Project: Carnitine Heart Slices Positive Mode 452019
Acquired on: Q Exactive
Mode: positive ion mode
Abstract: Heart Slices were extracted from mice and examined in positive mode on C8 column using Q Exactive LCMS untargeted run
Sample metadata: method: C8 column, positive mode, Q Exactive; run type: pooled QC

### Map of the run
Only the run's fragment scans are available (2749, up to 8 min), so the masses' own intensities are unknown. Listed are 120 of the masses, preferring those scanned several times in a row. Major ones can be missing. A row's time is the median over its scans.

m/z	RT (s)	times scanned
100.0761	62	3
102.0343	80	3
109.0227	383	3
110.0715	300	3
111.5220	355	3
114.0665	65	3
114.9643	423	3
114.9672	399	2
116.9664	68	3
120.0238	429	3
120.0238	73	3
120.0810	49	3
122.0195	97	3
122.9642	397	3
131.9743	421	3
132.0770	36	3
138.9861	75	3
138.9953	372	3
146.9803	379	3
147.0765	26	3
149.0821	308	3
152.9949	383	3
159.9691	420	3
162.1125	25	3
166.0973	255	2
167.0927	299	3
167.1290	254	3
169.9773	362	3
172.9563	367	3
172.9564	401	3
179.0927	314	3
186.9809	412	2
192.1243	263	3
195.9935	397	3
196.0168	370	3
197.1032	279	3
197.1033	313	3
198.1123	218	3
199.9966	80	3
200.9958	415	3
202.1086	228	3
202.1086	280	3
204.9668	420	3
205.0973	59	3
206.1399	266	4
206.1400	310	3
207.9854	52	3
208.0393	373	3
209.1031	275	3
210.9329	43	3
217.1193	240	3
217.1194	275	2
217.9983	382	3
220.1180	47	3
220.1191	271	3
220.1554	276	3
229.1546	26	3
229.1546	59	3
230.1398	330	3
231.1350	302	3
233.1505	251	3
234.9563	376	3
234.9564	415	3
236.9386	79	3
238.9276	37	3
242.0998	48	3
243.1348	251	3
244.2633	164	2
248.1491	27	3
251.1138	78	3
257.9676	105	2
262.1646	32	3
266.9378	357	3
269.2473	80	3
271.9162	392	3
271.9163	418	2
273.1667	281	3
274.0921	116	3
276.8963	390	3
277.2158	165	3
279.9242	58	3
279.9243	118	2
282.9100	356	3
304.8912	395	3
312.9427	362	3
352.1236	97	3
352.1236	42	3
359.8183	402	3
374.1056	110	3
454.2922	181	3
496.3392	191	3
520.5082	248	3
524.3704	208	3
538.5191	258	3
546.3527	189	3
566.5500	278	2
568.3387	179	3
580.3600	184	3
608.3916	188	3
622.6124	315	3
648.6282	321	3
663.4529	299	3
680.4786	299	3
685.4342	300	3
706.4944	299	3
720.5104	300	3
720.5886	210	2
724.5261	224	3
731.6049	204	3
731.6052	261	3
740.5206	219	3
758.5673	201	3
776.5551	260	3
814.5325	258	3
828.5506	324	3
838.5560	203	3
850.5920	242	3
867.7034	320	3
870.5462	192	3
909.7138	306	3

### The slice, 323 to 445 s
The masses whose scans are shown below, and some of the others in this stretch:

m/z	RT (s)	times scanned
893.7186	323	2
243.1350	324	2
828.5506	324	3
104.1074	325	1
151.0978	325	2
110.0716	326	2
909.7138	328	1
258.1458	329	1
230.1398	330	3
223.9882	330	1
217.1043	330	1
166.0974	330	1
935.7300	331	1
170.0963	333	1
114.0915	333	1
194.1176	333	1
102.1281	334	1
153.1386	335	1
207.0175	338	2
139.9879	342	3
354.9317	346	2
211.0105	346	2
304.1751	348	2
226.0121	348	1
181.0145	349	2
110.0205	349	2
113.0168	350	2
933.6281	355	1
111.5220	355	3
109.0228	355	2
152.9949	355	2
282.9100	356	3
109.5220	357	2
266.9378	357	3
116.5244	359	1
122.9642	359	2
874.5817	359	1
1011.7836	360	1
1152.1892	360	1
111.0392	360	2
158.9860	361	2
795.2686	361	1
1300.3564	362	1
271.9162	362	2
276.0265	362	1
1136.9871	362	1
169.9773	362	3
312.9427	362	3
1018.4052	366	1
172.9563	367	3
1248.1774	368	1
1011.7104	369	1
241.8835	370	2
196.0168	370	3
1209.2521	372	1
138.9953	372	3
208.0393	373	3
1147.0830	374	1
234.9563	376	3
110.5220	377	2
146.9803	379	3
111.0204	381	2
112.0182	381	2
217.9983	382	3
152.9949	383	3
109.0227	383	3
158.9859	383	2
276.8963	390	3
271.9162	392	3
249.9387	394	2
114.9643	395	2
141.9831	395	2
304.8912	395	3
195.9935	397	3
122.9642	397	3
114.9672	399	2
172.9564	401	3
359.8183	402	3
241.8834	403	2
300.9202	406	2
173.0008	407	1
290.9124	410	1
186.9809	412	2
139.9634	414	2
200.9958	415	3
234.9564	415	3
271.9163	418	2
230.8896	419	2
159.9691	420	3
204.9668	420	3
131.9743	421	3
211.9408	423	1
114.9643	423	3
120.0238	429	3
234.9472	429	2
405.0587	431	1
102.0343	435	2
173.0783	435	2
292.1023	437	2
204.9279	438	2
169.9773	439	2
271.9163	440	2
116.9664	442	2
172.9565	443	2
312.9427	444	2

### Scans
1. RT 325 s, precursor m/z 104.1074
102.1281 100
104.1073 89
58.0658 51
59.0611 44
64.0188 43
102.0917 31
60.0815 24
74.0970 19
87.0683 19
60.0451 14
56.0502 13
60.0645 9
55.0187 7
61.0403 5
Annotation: Tentative composition C5H14NO+. May be an in-source fragment.

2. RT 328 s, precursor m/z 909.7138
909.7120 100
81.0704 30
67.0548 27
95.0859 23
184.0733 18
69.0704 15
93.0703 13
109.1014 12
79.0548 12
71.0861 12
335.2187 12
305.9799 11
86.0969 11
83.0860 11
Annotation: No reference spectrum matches. No confident formula. Low-mass fragments fit 109.1014 C8H13+, 95.0859 C7H11+, 93.0703 C7H9+, 86.0969 C5H12N+, 83.0860 C6H11+, 81.0704 C6H9+, 79.0548 C6H7+, 71.0861 C5H11+, 69.0704 C5H9+, 67.0548 C5H7+.

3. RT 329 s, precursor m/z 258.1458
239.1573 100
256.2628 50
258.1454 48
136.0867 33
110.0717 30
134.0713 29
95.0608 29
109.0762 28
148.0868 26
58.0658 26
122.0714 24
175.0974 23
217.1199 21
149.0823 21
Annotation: Tentative composition C12H16N7+. This ion alone may not settle the call. Estimated probability 0.68.
Assigned peaks: m/z 258.1454 C12H16N7+ (precursor) | m/z 217.1199 C10H13N6+ loss of C2H3N | m/z 175.0974 C9H11N4+ loss of C3H5N3 | m/z 149.0823 C7H9N4+ | m/z 148.0868 C8H10N3+ | m/z 136.0867 C7H10N3+ | m/z 134.0713 C7H8N3+ | m/z 122.0714 C6H8N3+ | m/z 110.0717 C5H8N3+ | m/z 109.0762 C6H9N2+ | m/z 95.0608 C5H7N2+ | m/z 58.0658 C3H8N+

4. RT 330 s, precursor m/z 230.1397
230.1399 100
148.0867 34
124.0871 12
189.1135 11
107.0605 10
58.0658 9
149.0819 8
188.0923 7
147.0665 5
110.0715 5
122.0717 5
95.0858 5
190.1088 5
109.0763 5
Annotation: Tentative composition C12H16N5+. This scan alone may not settle the call. Estimated probability 0.81.
Assigned peaks: m/z 230.1399 C12H16N5+ (precursor) | m/z 190.1088 C9H12N5+ loss of C3H4 | m/z 189.1135 C10H13N4+ loss of C2H3N | m/z 149.0819 C7H9N4+ loss of C5H7N | m/z 148.0867 C8H10N3+ loss of C4H6N2 | m/z 147.0665 C7H7N4+ loss of C5H9N | m/z 124.0871 C6H10N3+ | m/z 122.0717 C6H8N3+ | m/z 110.0715 C5H8N3+ | m/z 109.0763 C6H9N2+ | m/z 107.0605 C6H7N2+ | m/z 95.0858 C7H11+ | m/z 58.0658 C3H8N+

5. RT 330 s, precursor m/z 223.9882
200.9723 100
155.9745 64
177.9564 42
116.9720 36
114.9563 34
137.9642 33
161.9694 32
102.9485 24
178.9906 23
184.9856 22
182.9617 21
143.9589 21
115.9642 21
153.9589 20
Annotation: Likely inorganic or metal-containing ion. Estimated probability 0.65.

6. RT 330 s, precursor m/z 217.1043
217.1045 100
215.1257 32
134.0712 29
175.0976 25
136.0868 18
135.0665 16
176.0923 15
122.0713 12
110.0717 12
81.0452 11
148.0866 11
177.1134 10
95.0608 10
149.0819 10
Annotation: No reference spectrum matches. No confident formula. Low-mass fragments fit 136.0868 C7H10N3+, 134.0712 C7H8N3+, 122.0713 C6H8N3+.

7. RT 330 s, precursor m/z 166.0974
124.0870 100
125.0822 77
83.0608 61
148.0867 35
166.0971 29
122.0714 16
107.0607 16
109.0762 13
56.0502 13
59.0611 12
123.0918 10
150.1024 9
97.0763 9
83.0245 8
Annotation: C8H12N3O+; most likely C8H11N3O as [M+H]+. No structure assigned. Estimated probability 0.85.
Assigned peaks: m/z 166.0971 C8H12N3O+ (precursor) | m/z 148.0867 C8H10N3+ loss of H2O | m/z 124.0870 C6H10N3+ loss of C2H2O | m/z 123.0918 C7H11N2+ loss of HNCO | m/z 122.0714 C6H8N3+ loss of C2H4O | m/z 109.0762 C6H9N2+ loss of C2H3NO | m/z 107.0607 C6H7N2+ loss of C2H5NO | m/z 97.0763 C5H9N2+ loss of C3H3NO | m/z 83.0608 C4H7N2+ loss of C4H5NO | m/z 83.0245 C3H3N2O+ loss of C5H9N | m/z 59.0611 C2H7N2+ | m/z 56.0502 C3H6N+
Structure candidates for C8H11N3O [M+H]+, most likely first: N-(2,5-dimethylpyrimidin-4-yl)acetamide, CC(=O)Nc1nc(C)ncc1C (in silico): 9% | CC(=O)Nc1cnc(C)nc1C (in silico): 4% | CC(=O)Nc1nc(C)cnc1C (in silico): 4% | not listed: 83%

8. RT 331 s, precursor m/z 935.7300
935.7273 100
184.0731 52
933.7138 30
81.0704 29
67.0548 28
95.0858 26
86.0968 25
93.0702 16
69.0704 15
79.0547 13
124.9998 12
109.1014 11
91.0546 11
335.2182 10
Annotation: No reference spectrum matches. No confident formula. Low-mass fragments fit 109.1014 C8H13+, 95.0858 C7H11+, 93.0702 C7H9+, 91.0546 C7H7+, 86.0968 C5H12N+, 81.0704 C6H9+, 79.0547 C6H7+, 69.0704 C5H9+, 67.0548 C5H7+. Possible markers: 91.0546 (benzyl or tropylium).

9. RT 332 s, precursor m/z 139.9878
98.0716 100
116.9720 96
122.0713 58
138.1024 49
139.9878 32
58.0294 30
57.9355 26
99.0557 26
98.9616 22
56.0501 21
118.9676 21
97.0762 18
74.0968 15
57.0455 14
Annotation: Likely inorganic or metal-containing ion. This scan alone may not settle the call. Estimated probability 0.78.

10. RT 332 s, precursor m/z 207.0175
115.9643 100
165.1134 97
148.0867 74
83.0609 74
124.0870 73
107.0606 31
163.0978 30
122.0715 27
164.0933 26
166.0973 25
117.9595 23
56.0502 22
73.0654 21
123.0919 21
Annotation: Likely inorganic or metal-containing ion. This scan alone may not settle the call. Estimated probability 0.78.

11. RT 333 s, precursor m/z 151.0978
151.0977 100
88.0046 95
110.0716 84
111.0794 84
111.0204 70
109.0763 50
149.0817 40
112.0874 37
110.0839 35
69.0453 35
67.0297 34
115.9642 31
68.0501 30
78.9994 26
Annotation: The ion is C7H11N4+. Estimated probability 0.91.
Assigned peaks: m/z 151.0977 C7H11N4+ (precursor) | m/z 112.0874 C5H10N3+ loss of C2HN | m/z 110.0716 C5H8N3+ loss of C2H3N | m/z 109.0763 C6H9N2+ loss of CH2N2 | m/z 69.0453 C3H5N2+ loss of C4H6N2 | m/z 68.0501 C4H6N+ loss of C3H5N3 | m/z 67.0297 C3H3N2+ loss of C4H8N2

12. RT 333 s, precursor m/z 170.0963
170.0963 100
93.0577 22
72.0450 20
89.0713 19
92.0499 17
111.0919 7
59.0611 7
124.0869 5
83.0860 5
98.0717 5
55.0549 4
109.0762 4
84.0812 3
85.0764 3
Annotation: The ion is C12H12N+.

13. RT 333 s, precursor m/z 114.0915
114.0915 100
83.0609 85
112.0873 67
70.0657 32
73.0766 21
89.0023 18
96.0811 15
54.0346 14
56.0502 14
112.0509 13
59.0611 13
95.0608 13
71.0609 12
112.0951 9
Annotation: C6H12NO+; most likely C6H11NO as [M+H]+. No structure assigned. Much of the strong signal is not assigned to this ion.

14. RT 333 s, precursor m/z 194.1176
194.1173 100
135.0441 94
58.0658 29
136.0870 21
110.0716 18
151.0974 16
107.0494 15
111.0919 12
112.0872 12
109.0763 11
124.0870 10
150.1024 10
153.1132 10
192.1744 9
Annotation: C11H16NO2+; most likely C11H15NO2 as [M+H]+. No structure assigned.

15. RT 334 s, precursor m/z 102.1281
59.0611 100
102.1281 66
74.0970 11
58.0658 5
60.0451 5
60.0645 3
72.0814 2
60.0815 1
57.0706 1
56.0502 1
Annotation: The ion is C6H16N+. Much of the strong signal is not assigned to this ion.

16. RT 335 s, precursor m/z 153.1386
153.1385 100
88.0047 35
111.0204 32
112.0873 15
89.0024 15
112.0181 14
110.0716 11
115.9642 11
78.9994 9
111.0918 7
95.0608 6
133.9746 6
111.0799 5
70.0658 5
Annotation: The ion is C9H17N2+. This scan alone may not settle the call. Much of the strong signal is not assigned to this ion.

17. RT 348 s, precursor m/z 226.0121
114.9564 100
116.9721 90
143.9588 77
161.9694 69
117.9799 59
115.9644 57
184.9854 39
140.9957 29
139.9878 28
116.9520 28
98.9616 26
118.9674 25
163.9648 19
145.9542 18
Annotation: Likely inorganic or metal-containing ion. Estimated probability 0.80.

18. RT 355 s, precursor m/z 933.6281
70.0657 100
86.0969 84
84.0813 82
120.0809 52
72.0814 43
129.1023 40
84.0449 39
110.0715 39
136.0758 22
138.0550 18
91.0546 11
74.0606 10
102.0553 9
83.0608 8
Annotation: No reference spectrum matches. No confident formula. Low-mass fragments fit 120.0809 C8H10N+, 110.0715 C5H8N3+, 102.0553 C4H8NO2+, 91.0546 C7H7+, 86.0969 C5H12N+, 84.0813 C5H10N+, 84.0449 C4H6NO+, 83.0608 C4H7N2+, 74.0606 C3H8NO+, 72.0814 C4H10N+, 70.0657 C4H8N+. Possible markers: 120.0809 (phenylalanine immonium), 110.0715 (histidine immonium), 86.0969 (leucine or isoleucine immonium).

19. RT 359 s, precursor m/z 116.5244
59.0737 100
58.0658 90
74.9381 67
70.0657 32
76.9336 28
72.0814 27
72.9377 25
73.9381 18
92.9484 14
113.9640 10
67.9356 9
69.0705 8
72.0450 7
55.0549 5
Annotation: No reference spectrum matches. No confident formula.

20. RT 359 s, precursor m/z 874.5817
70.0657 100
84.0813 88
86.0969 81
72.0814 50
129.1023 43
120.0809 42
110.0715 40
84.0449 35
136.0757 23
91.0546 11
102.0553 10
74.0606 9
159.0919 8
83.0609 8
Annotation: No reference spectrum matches. No confident formula. Low-mass fragments fit 159.0919 C10H11N2+, 120.0809 C8H10N+, 110.0715 C5H8N3+, 102.0553 C4H8NO2+, 91.0546 C7H7+, 86.0969 C5H12N+, 84.0813 C5H10N+, 84.0449 C4H6NO+, 83.0609 C4H7N2+, 74.0606 C3H8NO+, 72.0814 C4H10N+, 70.0657 C4H8N+. Possible markers: 120.0809 (phenylalanine immonium), 110.0715 (histidine immonium), 86.0969 (leucine or isoleucine immonium).

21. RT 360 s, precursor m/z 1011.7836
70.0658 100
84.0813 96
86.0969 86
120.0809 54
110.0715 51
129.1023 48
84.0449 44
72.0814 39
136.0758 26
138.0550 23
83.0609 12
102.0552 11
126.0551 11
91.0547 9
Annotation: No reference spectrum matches. No confident formula. Low-mass fragments fit 126.0551 C6H8NO2+, 120.0809 C8H10N+, 110.0715 C5H8N3+, 102.0552 C4H8NO2+, 91.0547 C7H7+, 86.0969 C5H12N+, 84.0813 C5H10N+, 84.0449 C4H6NO+, 83.0609 C4H7N2+, 72.0814 C4H10N+, 70.0658 C4H8N+. Possible markers: 120.0809 (phenylalanine immonium), 110.0715 (histidine immonium), 86.0969 (leucine or isoleucine immonium).

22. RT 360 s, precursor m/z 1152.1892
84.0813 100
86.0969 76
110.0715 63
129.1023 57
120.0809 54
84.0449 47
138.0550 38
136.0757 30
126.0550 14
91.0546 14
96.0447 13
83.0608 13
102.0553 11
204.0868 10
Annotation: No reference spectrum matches. No confident formula. Low-mass fragments fit 120.0809 C8H10N+, 110.0715 C5H8N3+, 102.0553 C4H8NO2+, 96.0447 C5H6NO+, 91.0546 C7H7+, 86.0969 C5H12N+, 84.0813 C5H10N+, 84.0449 C4H6NO+, 83.0608 C4H7N2+. Possible markers: 120.0809 (phenylalanine immonium), 110.0715 (histidine immonium), 86.0969 (leucine or isoleucine immonium).

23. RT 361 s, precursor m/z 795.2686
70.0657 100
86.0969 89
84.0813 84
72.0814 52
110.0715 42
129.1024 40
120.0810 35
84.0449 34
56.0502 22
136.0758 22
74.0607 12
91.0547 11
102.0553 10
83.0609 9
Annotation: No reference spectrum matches. No confident formula. Low-mass fragments fit 120.0810 C8H10N+, 110.0715 C5H8N3+, 102.0553 C4H8NO2+, 91.0547 C7H7+, 86.0969 C5H12N+, 84.0813 C5H10N+, 84.0449 C4H6NO+, 83.0609 C4H7N2+, 74.0607 C3H8NO+, 72.0814 C4H10N+, 70.0657 C4H8N+, 56.0502 C3H6N+. Possible markers: 120.0810 (phenylalanine immonium), 110.0715 (histidine immonium), 84.0813 (lysine or pipecolate immonium).

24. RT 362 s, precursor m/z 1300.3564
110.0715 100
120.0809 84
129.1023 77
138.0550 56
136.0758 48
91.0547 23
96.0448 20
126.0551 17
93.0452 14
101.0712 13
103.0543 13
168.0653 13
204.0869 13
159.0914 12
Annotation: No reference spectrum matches. No confident formula. Low-mass fragments fit 159.0914 C10H11N2+, 120.0809 C8H10N+, 110.0715 C5H8N3+, 103.0543 C8H7+, 101.0712 C4H9N2O+, 96.0448 C5H6NO+, 93.0452 C5H5N2+, 91.0547 C7H7+. Possible markers: 120.0809 (phenylalanine immonium), 110.0715 (histidine immonium), 91.0547 (benzyl or tropylium).

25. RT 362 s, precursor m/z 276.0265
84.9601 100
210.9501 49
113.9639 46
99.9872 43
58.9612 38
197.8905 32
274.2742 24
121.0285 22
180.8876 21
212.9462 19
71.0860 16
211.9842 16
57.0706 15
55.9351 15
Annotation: Likely inorganic or metal-containing ion. Estimated probability 0.80.

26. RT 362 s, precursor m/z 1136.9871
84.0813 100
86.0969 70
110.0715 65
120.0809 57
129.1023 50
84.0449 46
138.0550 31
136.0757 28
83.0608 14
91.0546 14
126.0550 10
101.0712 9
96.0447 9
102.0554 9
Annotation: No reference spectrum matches. No confident formula. Low-mass fragments fit 120.0809 C8H10N+, 110.0715 C5H8N3+, 102.0554 C4H8NO2+, 101.0712 C4H9N2O+, 96.0447 C5H6NO+, 91.0546 C7H7+, 86.0969 C5H12N+, 84.0813 C5H10N+, 84.0449 C4H6NO+, 83.0608 C4H7N2+. Possible markers: 120.0809 (phenylalanine immonium), 110.0715 (histidine immonium), 86.0969 (leucine or isoleucine immonium).

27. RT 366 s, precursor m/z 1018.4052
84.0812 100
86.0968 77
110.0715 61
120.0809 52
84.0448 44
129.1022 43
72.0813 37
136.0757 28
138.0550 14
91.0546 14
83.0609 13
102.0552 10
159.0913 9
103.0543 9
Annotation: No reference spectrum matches. No confident formula. Low-mass fragments fit 120.0809 C8H10N+, 110.0715 C5H8N3+, 103.0543 C8H7+, 102.0552 C4H8NO2+, 91.0546 C7H7+, 86.0968 C5H12N+, 84.0812 C5H10N+, 84.0448 C4H6NO+, 83.0609 C4H7N2+, 72.0813 C4H10N+. Possible markers: 120.0809 (phenylalanine immonium), 110.0715 (histidine immonium), 86.0968 (leucine or isoleucine immonium).

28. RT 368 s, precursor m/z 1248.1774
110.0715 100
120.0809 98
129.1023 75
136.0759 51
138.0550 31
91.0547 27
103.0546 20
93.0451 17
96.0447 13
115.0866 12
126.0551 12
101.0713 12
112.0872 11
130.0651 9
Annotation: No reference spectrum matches. No confident formula. Low-mass fragments fit 136.0759 C8H10NO+, 130.0651 C9H8N+, 120.0809 C8H10N+, 115.0866 C5H11N2O+, 112.0872 C5H10N3+, 110.0715 C5H8N3+, 103.0546 C8H7+, 101.0713 C4H9N2O+, 96.0447 C5H6NO+, 93.0451 C5H5N2+, 91.0547 C7H7+. Possible markers: 136.0759 (tyrosine immonium), 120.0809 (phenylalanine immonium), 110.0715 (histidine immonium).

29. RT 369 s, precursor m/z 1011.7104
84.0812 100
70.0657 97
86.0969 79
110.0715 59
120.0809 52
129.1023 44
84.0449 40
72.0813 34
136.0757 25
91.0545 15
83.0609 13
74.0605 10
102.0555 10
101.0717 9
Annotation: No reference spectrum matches. No confident formula. Low-mass fragments fit 120.0809 C8H10N+, 110.0715 C5H8N3+, 102.0555 C4H8NO2+, 101.0717 C4H9N2O+, 91.0545 C7H7+, 86.0969 C5H12N+, 84.0812 C5H10N+, 84.0449 C4H6NO+, 83.0609 C4H7N2+, 74.0605 C3H8NO+, 72.0813 C4H10N+, 70.0657 C4H8N+. Possible markers: 120.0809 (phenylalanine immonium), 110.0715 (histidine immonium), 91.0545 (benzyl or tropylium).

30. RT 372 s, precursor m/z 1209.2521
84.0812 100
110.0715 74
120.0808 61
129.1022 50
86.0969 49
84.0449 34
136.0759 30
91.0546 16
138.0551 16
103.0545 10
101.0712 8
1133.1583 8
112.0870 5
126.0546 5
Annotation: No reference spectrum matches. No confident formula. Low-mass fragments fit 136.0759 C8H10NO+, 120.0808 C8H10N+, 110.0715 C5H8N3+, 103.0545 C8H7+, 101.0712 C4H9N2O+, 91.0546 C7H7+, 86.0969 C5H12N+, 84.0812 C5H10N+, 84.0449 C4H6NO+. Possible markers: 136.0759 (tyrosine immonium), 120.0808 (phenylalanine immonium), 110.0715 (histidine immonium).

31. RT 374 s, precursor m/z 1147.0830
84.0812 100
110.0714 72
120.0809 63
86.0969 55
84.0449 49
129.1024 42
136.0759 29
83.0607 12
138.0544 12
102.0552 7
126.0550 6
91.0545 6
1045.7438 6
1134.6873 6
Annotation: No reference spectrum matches. No confident formula. Low-mass fragments fit 136.0759 C8H10NO+, 120.0809 C8H10N+, 110.0714 C5H8N3+, 102.0552 C4H8NO2+, 91.0545 C7H7+, 86.0969 C5H12N+, 84.0812 C5H10N+, 84.0449 C4H6NO+, 83.0607 C4H7N2+. Possible markers: 136.0759 (tyrosine immonium), 120.0809 (phenylalanine immonium), 110.0714 (histidine immonium).

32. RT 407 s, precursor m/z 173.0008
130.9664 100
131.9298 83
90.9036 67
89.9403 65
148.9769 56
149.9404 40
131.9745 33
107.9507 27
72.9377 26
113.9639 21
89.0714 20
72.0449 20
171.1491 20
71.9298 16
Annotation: Likely inorganic or metal-containing ion. Estimated probability 0.80.

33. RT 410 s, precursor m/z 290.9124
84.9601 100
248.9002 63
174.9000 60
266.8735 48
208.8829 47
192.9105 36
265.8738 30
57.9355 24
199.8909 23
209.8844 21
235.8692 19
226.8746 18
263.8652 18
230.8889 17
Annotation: Likely inorganic or metal-containing ion. Estimated probability 0.80.

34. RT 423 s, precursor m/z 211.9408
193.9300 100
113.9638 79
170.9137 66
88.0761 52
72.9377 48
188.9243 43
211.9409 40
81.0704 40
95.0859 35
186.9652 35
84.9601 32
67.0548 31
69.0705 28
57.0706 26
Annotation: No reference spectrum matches. No confident formula. Losses from the precursor: H2O to 193.9300, H3PO4 to 113.9638.

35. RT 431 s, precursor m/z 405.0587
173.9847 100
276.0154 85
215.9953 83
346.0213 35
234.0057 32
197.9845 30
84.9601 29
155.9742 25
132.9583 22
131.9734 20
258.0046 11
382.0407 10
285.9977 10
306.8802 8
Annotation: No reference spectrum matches. No confident formula.

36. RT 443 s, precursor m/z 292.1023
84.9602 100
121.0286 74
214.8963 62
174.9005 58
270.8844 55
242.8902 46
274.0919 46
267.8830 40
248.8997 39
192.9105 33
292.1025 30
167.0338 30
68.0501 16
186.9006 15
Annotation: C11H18NO8+; most likely C11H17NO8 as [M+H]+. No structure assigned. Much of the strong signal is not assigned to this ion.

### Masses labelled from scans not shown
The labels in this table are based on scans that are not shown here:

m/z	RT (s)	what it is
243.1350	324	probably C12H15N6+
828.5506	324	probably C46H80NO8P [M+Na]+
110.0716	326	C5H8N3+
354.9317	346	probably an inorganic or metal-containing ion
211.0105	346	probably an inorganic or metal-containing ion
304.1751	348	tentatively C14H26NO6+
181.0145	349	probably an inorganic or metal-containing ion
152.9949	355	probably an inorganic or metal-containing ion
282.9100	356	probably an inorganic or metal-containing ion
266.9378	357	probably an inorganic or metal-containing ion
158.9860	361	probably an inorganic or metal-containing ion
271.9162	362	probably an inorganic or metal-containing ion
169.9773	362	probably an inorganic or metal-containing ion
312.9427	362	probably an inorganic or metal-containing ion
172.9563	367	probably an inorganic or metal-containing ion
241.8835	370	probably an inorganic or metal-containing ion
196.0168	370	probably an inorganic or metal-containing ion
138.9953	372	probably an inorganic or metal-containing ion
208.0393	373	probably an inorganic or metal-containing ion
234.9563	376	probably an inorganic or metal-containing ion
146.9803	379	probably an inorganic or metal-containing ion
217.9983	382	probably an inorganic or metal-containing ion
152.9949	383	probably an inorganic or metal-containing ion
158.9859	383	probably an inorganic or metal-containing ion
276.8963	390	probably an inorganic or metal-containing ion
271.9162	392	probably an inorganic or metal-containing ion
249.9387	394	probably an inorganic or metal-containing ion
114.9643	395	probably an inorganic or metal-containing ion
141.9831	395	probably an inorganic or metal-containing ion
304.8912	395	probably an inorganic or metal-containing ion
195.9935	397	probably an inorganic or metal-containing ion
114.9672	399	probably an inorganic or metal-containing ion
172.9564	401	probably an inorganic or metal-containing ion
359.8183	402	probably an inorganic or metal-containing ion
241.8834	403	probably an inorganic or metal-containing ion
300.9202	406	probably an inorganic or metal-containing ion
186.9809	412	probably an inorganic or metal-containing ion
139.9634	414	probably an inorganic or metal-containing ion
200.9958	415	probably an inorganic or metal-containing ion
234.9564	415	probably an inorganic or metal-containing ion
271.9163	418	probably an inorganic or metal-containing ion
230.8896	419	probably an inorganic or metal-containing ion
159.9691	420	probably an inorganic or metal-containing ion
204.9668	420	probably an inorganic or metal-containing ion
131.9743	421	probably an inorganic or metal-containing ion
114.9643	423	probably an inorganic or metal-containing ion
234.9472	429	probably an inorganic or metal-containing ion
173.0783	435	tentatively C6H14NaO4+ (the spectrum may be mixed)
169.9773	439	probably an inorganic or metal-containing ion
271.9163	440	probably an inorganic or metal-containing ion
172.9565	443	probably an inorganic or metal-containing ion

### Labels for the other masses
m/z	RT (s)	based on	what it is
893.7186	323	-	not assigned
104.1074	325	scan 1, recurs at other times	tentatively C5H14NO+ (perhaps background, or a peak's tail)
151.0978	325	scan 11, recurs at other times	C7H11N4+ (perhaps background, or a peak's tail)
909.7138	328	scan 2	not assigned
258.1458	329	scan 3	tentatively C12H16N7+
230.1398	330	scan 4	tentatively C12H16N5+
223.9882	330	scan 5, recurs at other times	probably an inorganic or metal-containing ion (perhaps background, or a peak's tail)
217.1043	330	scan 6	not assigned
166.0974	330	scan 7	probably C8H11N3O [M+H]+
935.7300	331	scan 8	not assigned
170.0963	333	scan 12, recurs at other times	probably C12H12N+ (perhaps background, or a peak's tail)
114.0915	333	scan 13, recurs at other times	probably C6H11NO [M+H]+ (the spectrum may be mixed) (perhaps background, or a peak's tail)
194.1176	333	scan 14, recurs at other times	probably C11H15NO2 [M+H]+ (perhaps background, or a peak's tail)
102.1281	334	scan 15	probably C6H16N+ (the spectrum may be mixed)
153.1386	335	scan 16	probably C9H17N2+ (the spectrum may be mixed)
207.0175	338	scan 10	probably an inorganic or metal-containing ion
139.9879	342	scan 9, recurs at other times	probably an inorganic or metal-containing ion (perhaps background, or a peak's tail)
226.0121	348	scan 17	probably an inorganic or metal-containing ion
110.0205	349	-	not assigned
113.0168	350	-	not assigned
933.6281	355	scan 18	not assigned
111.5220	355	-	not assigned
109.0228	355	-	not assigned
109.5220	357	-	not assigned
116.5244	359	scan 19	not assigned
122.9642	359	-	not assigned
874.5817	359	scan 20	not assigned
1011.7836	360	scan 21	not assigned
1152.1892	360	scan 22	not assigned
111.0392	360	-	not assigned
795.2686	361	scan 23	not assigned
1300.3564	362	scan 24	not assigned
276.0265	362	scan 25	probably an inorganic or metal-containing ion
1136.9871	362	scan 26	not assigned
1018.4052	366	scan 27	not assigned
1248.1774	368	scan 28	not assigned
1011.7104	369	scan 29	not assigned
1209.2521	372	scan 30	not assigned
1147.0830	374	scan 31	not assigned
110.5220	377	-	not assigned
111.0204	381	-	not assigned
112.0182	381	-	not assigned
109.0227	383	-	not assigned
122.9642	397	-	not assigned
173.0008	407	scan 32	probably an inorganic or metal-containing ion
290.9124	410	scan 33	probably an inorganic or metal-containing ion
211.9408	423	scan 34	not assigned
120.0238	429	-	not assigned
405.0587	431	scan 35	not assigned
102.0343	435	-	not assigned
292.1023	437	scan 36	probably C11H17NO8 [M+H]+ (the spectrum may be mixed)
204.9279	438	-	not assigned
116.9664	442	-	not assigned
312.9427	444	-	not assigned